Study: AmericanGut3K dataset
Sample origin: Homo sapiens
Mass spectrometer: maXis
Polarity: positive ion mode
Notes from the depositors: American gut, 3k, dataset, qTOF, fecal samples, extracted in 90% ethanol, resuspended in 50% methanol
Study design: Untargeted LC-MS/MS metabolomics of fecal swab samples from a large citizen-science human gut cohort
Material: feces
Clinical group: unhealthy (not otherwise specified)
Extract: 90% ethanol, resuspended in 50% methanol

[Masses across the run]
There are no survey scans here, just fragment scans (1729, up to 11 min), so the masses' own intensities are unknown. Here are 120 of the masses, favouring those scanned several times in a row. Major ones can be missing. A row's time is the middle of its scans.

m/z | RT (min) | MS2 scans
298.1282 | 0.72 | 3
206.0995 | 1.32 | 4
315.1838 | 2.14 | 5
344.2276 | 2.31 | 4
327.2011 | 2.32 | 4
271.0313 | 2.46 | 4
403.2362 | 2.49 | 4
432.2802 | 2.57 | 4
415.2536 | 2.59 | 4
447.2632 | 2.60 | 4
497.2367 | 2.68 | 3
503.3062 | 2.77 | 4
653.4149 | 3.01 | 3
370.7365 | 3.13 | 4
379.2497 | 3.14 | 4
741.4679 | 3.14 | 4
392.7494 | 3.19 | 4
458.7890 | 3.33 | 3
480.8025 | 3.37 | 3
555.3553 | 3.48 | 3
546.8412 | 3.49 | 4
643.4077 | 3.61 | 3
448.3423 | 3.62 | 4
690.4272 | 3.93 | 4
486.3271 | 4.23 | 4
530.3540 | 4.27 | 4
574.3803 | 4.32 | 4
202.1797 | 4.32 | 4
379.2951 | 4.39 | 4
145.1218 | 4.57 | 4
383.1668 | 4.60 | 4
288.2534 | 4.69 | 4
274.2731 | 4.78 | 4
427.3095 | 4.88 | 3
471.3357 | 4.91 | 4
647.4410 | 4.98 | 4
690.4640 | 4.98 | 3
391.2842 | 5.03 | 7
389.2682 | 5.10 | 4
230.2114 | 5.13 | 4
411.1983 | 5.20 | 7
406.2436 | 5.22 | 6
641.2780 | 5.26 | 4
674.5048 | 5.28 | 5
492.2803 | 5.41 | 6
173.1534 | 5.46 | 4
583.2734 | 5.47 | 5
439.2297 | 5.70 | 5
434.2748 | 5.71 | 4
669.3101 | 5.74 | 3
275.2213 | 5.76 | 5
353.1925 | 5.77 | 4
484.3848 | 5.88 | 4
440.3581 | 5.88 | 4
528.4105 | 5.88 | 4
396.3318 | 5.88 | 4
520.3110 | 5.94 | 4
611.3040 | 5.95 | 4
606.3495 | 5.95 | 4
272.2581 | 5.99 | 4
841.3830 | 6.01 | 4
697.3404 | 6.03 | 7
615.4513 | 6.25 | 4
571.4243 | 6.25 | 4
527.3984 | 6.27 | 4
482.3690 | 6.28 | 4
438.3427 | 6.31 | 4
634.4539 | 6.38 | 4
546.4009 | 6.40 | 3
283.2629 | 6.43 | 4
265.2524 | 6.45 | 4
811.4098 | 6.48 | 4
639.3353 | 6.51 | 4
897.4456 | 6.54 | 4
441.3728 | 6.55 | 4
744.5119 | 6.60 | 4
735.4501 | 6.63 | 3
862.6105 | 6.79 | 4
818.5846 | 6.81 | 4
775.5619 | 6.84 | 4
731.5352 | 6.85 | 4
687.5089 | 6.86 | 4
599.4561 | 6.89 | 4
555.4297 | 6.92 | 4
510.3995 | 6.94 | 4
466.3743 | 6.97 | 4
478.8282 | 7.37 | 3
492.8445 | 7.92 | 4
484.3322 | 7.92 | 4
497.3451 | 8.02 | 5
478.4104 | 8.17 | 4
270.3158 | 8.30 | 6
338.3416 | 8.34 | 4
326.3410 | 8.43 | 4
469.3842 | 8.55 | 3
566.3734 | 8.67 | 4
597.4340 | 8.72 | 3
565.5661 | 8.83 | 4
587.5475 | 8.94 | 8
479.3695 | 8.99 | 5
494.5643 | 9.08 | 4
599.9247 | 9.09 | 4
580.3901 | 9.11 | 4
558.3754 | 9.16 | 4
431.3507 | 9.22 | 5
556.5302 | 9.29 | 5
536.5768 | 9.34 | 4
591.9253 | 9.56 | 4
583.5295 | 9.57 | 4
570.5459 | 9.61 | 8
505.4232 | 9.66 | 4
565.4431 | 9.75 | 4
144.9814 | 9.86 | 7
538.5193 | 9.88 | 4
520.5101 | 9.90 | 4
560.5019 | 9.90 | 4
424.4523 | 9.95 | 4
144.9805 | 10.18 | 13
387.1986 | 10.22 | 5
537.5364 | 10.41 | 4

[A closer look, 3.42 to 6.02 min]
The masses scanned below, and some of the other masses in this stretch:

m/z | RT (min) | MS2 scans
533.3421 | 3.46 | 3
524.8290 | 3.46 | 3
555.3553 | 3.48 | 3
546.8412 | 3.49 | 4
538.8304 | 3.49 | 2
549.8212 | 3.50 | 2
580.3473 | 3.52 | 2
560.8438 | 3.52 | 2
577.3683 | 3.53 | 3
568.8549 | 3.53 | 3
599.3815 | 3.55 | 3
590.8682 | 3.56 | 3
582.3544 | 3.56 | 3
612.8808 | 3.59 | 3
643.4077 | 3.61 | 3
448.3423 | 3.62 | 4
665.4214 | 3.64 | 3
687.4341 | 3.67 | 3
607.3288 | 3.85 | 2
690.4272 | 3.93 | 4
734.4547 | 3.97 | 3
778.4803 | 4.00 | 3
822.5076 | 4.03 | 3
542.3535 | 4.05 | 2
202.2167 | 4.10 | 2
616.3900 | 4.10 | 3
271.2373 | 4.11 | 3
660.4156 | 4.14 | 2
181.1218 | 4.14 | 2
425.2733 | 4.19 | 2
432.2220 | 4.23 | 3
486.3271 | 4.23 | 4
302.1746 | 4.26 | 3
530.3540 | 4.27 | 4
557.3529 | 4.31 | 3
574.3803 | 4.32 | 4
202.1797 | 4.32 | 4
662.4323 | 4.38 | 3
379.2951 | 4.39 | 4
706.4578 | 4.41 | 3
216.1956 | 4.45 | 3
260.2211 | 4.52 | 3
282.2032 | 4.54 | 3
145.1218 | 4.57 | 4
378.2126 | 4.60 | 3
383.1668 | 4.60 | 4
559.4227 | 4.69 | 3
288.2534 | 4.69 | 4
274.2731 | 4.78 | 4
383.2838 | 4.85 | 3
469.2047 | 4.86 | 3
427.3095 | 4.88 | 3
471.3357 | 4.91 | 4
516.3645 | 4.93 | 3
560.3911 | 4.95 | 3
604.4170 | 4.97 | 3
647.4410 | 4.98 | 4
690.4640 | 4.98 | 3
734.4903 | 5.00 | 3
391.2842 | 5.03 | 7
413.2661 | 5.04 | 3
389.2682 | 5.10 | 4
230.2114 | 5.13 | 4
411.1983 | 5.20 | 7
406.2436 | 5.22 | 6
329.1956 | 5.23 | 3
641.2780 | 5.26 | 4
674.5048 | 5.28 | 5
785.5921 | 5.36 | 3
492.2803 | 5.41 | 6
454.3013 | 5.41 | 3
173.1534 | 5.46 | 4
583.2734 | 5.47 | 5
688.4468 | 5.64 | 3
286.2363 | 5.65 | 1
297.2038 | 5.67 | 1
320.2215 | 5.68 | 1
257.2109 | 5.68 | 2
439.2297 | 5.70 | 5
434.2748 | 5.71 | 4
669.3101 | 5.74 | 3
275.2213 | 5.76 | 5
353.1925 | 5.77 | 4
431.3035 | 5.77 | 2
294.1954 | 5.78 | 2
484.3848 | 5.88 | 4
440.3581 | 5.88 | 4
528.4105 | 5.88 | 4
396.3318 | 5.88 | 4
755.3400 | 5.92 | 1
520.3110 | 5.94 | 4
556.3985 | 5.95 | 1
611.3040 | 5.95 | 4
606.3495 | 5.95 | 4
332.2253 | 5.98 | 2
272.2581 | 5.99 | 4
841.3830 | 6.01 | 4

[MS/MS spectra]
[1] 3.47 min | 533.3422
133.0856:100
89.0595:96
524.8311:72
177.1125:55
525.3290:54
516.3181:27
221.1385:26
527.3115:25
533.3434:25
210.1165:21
By mass alone: 89.0595 C4H9O2+.

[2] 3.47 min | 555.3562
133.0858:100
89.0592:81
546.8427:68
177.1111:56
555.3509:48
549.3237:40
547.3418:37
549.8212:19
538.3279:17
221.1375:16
Precursor loses NH3 to 538.3279. By mass alone: 89.0592 C4H9O2+.

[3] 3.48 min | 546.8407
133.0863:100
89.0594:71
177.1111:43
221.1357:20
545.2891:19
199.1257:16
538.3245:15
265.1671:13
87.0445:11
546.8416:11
By mass alone: 133.0863 C6H13O3+, 89.0594 C4H9O2+, 87.0445 C4H7O2+.

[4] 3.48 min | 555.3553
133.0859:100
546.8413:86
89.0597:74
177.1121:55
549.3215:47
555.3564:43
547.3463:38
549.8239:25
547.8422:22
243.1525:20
Tentative composition C30H51O9+. This scan alone may not settle the call.

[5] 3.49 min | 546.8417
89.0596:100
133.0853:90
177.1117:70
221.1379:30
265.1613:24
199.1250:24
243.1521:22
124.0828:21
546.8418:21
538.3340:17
By mass alone: 89.0596 C4H9O2+.

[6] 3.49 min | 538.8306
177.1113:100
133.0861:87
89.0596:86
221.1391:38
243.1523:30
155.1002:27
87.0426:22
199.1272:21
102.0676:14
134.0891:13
By mass alone: 133.0861 C6H13O3+, 89.0596 C4H9O2+.

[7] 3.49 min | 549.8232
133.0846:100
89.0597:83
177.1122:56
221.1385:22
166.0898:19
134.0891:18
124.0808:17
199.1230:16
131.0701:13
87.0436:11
By mass alone: 89.0597 C4H9O2+, 87.0436 C4H7O2+.

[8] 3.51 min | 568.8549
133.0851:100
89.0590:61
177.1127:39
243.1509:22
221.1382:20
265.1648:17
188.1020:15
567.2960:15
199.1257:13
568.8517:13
By mass alone: 89.0590 C4H9O2+.

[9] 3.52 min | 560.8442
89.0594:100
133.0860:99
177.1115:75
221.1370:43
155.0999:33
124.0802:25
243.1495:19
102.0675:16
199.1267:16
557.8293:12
By mass alone: 133.0860 C6H13O3+, 89.0594 C4H9O2+.

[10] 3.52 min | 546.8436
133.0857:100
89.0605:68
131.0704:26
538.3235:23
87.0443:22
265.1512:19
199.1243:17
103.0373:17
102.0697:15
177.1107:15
By mass alone: 131.0704 C6H11O3+, 89.0605 C4H9O2+, 87.0443 C4H7O2+.

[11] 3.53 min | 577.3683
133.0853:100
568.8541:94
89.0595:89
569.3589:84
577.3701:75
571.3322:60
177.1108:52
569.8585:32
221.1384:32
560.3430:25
Precursor loses NH3 to 560.3430. By mass alone: 89.0595 C4H9O2+.

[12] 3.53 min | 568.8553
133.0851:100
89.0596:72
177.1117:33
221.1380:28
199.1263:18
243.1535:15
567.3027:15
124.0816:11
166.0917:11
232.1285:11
By mass alone: 89.0596 C4H9O2+.

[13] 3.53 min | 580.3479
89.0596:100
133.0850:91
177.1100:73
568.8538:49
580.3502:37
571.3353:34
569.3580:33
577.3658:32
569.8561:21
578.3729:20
By mass alone: 89.0596 C4H9O2+.

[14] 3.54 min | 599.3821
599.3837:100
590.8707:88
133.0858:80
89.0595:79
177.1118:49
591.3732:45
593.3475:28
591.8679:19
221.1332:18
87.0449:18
By mass alone: 89.0595 C4H9O2+, 87.0449 C4H7O2+.

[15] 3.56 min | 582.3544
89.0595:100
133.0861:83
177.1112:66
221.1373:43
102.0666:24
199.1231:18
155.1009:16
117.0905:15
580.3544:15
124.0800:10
By mass alone: 133.0861 C6H13O3+, 89.0595 C4H9O2+.

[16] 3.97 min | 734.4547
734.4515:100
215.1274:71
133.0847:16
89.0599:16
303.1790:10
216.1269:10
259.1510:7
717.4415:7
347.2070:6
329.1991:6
Likely formula C33H64O16 ([M+NH4]+, ion C33H68NO16+). This scan alone may not settle the call. (p = 0.88).
Annotated peaks:
  89.0599: C4H9O2+
  133.0847: C6H13O3+
  215.1274: C11H19O4+
  303.1790: C15H27O6+
  347.2070: C17H31O7+
  734.4515: C33H68NO16+ precursor
Structure candidates for C33H64O16 [M+NH4]+, most likely first:
  O=C(O)CCCCCCCC(=O)OCCOCCOCCOCCOCCOCCOCCOCCOCCOCCOCCOCCO (in silico) (16%)
  none of these (84%)

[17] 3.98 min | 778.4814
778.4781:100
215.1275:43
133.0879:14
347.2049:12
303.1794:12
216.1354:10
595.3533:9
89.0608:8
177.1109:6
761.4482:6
The ion is C35H72NO17+. This scan alone may not settle the call. (p = 0.93).
Annotated peaks:
  215.1275: C11H19O4+
  303.1794: C15H27O6+
  347.2049: C17H31O7+
  761.4482: C35H69O17+
  778.4781: C35H72NO17+ precursor

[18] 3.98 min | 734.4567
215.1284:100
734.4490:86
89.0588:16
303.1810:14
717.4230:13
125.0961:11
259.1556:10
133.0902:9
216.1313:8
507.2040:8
Likely formula C33H64O16 ([M+NH4]+, ion C33H68NO16+). This scan alone may not settle the call. (p = 0.86).
Annotated peaks:
  89.0588: C4H9O2+
  125.0961: C8H13O+
  215.1284: C11H19O4+
  303.1810: C15H27O6+
  717.4230: C33H65O16+
  734.4490: C33H68NO16+ precursor
Structure candidates for C33H64O16 [M+NH4]+, most likely first:
  O=C(O)CCCCCCCC(=O)OCCOCCOCCOCCOCCOCCOCCOCCOCCOCCOCCOCCO (in silico) (16%)
  none of these (84%)

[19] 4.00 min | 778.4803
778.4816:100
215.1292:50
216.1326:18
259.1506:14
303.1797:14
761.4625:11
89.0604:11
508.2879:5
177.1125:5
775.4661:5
The ion is C35H72NO17+. This scan alone may not settle the call. (p = 0.97).
Annotated peaks:
  89.0604: C4H9O2+
  215.1292: C14H17NO+•
  303.1797: C15H27O6+
  778.4816: C35H72NO17+ precursor

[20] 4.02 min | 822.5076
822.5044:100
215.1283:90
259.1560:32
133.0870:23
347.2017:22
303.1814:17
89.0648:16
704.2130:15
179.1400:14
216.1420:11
Tentative composition C37H76NO18+. This scan alone may not settle the call. (p = 0.89).
Annotated peaks:
  215.1283: C11H19O4+
  259.1560: C16H21NO2+•
  347.2017: C24H27O2+
  822.5044: C37H76NO18+ precursor

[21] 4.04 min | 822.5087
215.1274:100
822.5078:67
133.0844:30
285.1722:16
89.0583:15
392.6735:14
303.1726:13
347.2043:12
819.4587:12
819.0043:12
Likely formula C37H72O18 ([M+NH4]+, ion C37H76NO18+). This scan alone may not settle the call. (p = 0.85).
Annotated peaks:
  215.1274: C11H19O4+
  285.1722: C18H23NO2+•
  303.1726: C22H23O+
  347.2043: C17H31O7+
  822.5078: C37H76NO18+ precursor
Structure candidates for C37H72O18 [M+NH4]+, most likely first:
  O=C(O)CCCCCCCC(=O)OCCOCCOCCOCCOCCOCCOCCOCCOCCOCCOCCOCCOCCOCCO (in silico) (16%)
  none of these (84%)

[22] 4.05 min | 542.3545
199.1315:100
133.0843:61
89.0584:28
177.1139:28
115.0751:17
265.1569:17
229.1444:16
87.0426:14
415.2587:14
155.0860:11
Tentative composition C25H52NO11+. This scan alone may not settle the call. (p = 0.81).
Annotated peaks:
  115.0751: C6H11O2+
  155.0860: C12H11+
  199.1315: C11H19O3+
  229.1444: C12H21O4+
  265.1569: C19H21O+

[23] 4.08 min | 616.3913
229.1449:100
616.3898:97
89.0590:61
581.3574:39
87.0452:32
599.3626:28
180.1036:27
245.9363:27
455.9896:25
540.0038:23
Tentative composition C28H58NO13+. This scan alone may not settle the call.

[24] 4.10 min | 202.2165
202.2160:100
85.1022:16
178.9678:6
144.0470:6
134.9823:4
The ion is C12H28NO+. This scan alone may not settle the call.

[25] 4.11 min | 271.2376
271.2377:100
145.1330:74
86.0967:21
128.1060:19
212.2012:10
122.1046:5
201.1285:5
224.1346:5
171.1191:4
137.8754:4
Tentative composition C15H31N2O2+. This scan alone may not settle the call. (p = 0.61).
Annotated peaks:
  86.0967: C5H12N+
  128.1060: C7H14NO+
  145.1330: C7H17N2O+
  212.2012: C13H26NO+
  271.2377: C15H31N2O2+ precursor

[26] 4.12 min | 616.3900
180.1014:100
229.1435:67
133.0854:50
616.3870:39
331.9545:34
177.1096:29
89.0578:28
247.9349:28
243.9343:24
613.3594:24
Tentative composition C28H58NO13+.

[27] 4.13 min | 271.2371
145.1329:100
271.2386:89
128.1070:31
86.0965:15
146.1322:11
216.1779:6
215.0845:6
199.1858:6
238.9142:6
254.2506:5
By mass alone: 128.1070 C7H14NO+, 86.0965 C5H12N+. Ranked ion formulas (unconfirmed): C15H31N2O2+ 0.20.

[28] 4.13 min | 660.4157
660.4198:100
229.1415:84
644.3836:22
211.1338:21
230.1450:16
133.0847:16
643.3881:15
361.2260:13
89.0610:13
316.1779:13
Tentative composition C30H62NO14+. This scan alone may not settle the call. (p = 0.75).
Annotated peaks:
  133.0847: C6H13O3+
  211.1338: C12H19O3+
  229.1415: C12H21O4+
  361.2260: C21H31NO4+•
  643.3881: C30H59O14+
  644.3836: C29H58NO14+
  660.4198: C30H62NO14+ precursor

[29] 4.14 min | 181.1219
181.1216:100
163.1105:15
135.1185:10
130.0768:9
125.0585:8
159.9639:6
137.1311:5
Tentatively Dihydroactinidiolide, CC1(C)CCCC2(C)OC(=O)C=C12 (C11H16O2, [M+H]+). (p = 0.61).
Annotated peaks:
  125.0585: C7H9O2+
  130.0768: C10H10+•
  163.1105: C11H15O+
  181.1216: C11H17O2+ precursor
Structure candidates for C11H16O2 [M+H]+, most likely first:
  Dihydroactinidiolide, CC1(C)CCCC2(C)OC(=O)C=C12 (61%)
  4a-methyl-3-methylidene-4,5,6,7,8,8a-hexahydrochromen-2-one, C=C1CC2(C)CCCCC2OC1=O (7%)
  5-ethenyl-5-methyl-3-(2-methylprop-1-enyl)oxolan-2-one, C=CC1(C)CC(C=C(C)C)C(=O)O1 (3%)
  none of these (29%)

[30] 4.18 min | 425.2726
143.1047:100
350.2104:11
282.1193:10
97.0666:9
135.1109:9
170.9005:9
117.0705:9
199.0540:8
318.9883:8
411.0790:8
Tentative composition C20H41O9+. This scan alone may not settle the call. Much of the strong signal is not assigned to this ion.

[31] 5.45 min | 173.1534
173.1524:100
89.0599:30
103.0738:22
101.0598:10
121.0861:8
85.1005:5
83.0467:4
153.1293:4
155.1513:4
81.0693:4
Likely formula C10H20O2 ([M+H]+, ion C10H21O2+). This scan alone may not settle the call. (p = 0.85).
Annotated peaks:
  81.0693: C6H9+
  85.1005: C6H13+
  101.0598: C5H9O2+
  173.1524: C10H21O2+ precursor
Structure candidates for C10H20O2 [M+H]+, most likely first:
  Capric acid, CCCCCCCCCC(=O)O (27%)
  Methyl nonanoate, CCCCCCCCC(=O)OC (14%)
  none of these (59%)

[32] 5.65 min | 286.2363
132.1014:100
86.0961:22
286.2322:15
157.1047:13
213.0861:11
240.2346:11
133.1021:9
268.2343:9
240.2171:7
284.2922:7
Likely formula C16H31NO3 ([M+H]+, ion C16H32NO3+). (p = 0.81). Class: Carboxylic acids and derivatives.
Annotated peaks:
  86.0961: C5H12N+
  132.1014: C6H14NO2+
Structure candidates for C16H31NO3 [M+H]+, most likely first:
  Leu-C10:0, CCCCCCCCCC(=O)NC(CC(C)C)C(=O)O (18%)
  2-(decanoylamino)hexanoic acid, CCCCCCCCCC(=O)NC(CCCC)C(=O)O (9%)
  none of these (73%)

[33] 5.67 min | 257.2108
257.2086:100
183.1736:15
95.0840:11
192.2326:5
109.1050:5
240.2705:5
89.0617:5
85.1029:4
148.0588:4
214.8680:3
Likely formula C15H28O3 ([M+H]+, ion C15H29O3+).

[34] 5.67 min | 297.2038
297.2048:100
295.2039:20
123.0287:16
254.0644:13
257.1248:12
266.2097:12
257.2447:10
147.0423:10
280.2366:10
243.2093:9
The ion is C15H30NaO4+. Another ion of the same compound would help confirm this.

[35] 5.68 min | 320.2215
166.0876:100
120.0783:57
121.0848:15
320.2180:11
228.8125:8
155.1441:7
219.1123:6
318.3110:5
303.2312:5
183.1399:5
The ion is C19H30NO3+. This scan alone may not settle the call.

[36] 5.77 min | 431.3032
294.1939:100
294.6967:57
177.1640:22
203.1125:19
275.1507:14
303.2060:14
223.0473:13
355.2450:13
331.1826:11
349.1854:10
Unassigned.

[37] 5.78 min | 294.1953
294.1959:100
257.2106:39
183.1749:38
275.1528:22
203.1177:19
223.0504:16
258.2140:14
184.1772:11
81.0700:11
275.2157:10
By mass alone: 81.0700 C6H9+.

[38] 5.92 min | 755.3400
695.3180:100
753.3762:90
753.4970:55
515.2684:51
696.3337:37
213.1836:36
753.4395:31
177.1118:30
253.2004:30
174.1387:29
Precursor loses C2H4O2 to 695.3180.

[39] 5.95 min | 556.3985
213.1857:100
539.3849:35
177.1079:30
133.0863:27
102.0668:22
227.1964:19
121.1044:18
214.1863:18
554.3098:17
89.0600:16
By mass alone: 133.0863 C6H13O3+, 89.0600 C4H9O2+.

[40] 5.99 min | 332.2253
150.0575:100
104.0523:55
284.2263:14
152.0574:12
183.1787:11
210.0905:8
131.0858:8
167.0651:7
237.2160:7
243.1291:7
Likely Met-C12:0, CCCCCCCCCCCC(=O)NC(CCSC)C(=O)O or a close isomer (C17H33NO3S, [M+H]+). (p = 0.72).
Annotated peaks:
  104.0523: C4H10NS+
  131.0858: C10H11+
  150.0575: C5H12NO2S+

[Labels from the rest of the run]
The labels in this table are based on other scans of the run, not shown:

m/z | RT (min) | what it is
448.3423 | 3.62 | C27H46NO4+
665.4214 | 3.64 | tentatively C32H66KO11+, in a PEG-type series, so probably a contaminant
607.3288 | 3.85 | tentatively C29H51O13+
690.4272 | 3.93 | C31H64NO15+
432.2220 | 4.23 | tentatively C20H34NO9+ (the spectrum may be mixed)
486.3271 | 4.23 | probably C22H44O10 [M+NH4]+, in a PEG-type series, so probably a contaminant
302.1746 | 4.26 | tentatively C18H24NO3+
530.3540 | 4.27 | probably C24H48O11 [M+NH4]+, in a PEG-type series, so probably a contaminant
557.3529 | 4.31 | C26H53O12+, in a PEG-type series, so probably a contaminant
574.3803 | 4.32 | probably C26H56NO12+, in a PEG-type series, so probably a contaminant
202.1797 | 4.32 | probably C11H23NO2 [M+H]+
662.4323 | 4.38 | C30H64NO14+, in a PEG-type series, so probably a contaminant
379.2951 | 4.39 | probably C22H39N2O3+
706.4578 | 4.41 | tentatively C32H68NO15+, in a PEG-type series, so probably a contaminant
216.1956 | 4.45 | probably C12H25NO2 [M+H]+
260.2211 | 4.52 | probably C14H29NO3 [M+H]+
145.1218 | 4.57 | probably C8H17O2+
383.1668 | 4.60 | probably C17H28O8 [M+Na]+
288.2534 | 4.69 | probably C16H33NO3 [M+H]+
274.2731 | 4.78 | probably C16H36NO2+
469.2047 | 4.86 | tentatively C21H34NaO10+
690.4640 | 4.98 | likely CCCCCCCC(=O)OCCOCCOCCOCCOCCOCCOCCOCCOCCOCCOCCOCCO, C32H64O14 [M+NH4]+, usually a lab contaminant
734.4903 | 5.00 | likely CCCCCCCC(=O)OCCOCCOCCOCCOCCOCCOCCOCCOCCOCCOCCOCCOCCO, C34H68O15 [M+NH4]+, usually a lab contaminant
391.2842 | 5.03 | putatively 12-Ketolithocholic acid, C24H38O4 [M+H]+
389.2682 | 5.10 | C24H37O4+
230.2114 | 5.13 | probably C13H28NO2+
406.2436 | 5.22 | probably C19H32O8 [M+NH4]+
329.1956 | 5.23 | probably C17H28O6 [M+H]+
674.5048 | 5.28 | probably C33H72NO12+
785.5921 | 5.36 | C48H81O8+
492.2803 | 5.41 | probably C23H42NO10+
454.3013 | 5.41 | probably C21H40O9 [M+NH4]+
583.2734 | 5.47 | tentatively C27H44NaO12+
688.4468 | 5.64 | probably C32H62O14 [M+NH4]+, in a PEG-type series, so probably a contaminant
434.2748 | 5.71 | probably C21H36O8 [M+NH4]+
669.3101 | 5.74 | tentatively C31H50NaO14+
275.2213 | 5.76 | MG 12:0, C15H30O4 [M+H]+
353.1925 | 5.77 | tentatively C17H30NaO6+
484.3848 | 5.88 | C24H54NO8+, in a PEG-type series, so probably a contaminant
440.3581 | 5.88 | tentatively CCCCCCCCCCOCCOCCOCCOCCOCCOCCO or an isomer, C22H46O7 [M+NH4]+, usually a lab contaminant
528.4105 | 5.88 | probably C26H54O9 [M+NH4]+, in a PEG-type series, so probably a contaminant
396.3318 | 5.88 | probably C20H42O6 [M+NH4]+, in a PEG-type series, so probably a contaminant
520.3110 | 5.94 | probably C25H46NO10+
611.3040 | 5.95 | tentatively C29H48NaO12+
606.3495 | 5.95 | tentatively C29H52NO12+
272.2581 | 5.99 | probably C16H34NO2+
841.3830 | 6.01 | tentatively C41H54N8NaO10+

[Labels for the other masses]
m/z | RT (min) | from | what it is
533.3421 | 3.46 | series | probably an ethoxylated polymer, in a series 44.026 Da apart in neutral mass
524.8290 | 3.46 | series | probably an ethoxylated polymer, in a series 44.026 Da apart in neutral mass
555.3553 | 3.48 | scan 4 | tentatively C30H51O9+, in a PEG-type series, so probably a contaminant
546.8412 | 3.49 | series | probably an ethoxylated polymer, in a series 44.026 Da apart in neutral mass
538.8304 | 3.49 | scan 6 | unknown
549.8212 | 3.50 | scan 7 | unknown
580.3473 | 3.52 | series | probably an ethoxylated polymer, in a series 44.026 Da apart in neutral mass
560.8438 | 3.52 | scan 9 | unknown
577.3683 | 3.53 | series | probably an ethoxylated polymer, in a series 44.026 Da apart in neutral mass
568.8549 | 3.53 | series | probably an ethoxylated polymer, in a series 44.026 Da apart in neutral mass
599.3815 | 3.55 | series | probably an ethoxylated polymer, in a series 44.026 Da apart in neutral mass
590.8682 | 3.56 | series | probably an ethoxylated polymer, in a series 44.026 Da apart in neutral mass
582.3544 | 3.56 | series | probably an ethoxylated polymer, in a series 44.026 Da apart in neutral mass
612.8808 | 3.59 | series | probably an ethoxylated polymer, in a series 44.026 Da apart in neutral mass
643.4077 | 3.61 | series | probably an ethoxylated polymer, in a series 44.026 Da apart in neutral mass
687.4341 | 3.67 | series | probably an ethoxylated polymer, in a series 44.026 Da apart in neutral mass
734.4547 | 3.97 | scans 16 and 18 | probably C33H64O16 [M+NH4]+
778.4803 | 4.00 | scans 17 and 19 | probably C35H72NO17+
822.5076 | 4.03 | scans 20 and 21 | probably C37H72O18 [M+NH4]+
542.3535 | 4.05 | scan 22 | tentatively C25H52NO11+
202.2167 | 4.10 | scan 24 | probably C12H28NO+
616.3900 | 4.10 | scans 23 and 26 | tentatively C28H58NO13+, in a PEG-type series, so probably a contaminant
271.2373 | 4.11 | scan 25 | tentatively C15H31N2O2+
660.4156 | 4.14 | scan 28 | tentatively C30H62NO14+, in a PEG-type series, so probably a contaminant
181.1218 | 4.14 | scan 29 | tentatively Dihydroactinidiolide, C11H16O2 [M+H]+
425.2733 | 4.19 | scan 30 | tentatively C20H41O9+ (the spectrum may be mixed), in a PEG-type series, so probably a contaminant
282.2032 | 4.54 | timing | probably [M+Na]+ of the molecule that gives 260.2211 (C14H29NO3)
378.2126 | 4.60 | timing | probably [M+NH4]+ of the molecule that gives 383.1668 (C17H28O8)
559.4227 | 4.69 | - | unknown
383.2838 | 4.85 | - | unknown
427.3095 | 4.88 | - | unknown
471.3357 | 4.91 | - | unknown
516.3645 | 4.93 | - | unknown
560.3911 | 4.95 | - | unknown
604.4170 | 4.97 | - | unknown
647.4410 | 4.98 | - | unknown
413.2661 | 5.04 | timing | probably [M+Na]+ of the molecule that gives 391.2842 (putatively 12-Ketolithocholic acid)
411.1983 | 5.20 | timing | probably [M+Na]+ of the molecule that gives 406.2436 (C19H32O8)
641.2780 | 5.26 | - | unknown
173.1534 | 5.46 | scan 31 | probably C10H20O2 [M+H]+
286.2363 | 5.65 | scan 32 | probably C16H31NO3 [M+H]+
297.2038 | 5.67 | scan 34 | probably C15H30NaO4+
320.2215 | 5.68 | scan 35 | probably C19H30NO3+
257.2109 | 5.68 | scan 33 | probably C15H28O3 [M+H]+
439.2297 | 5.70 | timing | probably [M+Na]+ of the molecule that gives 434.2748 (C21H36O8)
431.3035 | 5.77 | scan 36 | unknown
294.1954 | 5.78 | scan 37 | unknown
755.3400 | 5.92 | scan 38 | unknown
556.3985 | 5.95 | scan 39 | unknown
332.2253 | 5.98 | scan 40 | likely Met-C12:0 or an isomer, C17H33NO3S [M+H]+

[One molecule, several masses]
- At 4.52 min, 2 masses probably come from one molecule, C14H29NO3: 260.2211 [M+H]+ and 282.2032 [M+Na]+.
- At 4.60 min, 2 masses probably come from one molecule, C17H28O8: 383.1668 [M+Na]+ and 378.2126 [M+NH4]+.
- At 5.03 min, 2 masses probably come from one molecule, putatively 12-Ketolithocholic acid (C24H38O4): 391.2842 [M+H]+ and 413.2661 [M+Na]+.
- At 5.22 min, 2 masses probably come from one molecule, C19H32O8: 406.2436 [M+NH4]+ and 411.1983 [M+Na]+.
- At 5.71 min, 2 masses probably come from one molecule, C21H36O8: 434.2748 [M+NH4]+ and 439.2297 [M+Na]+.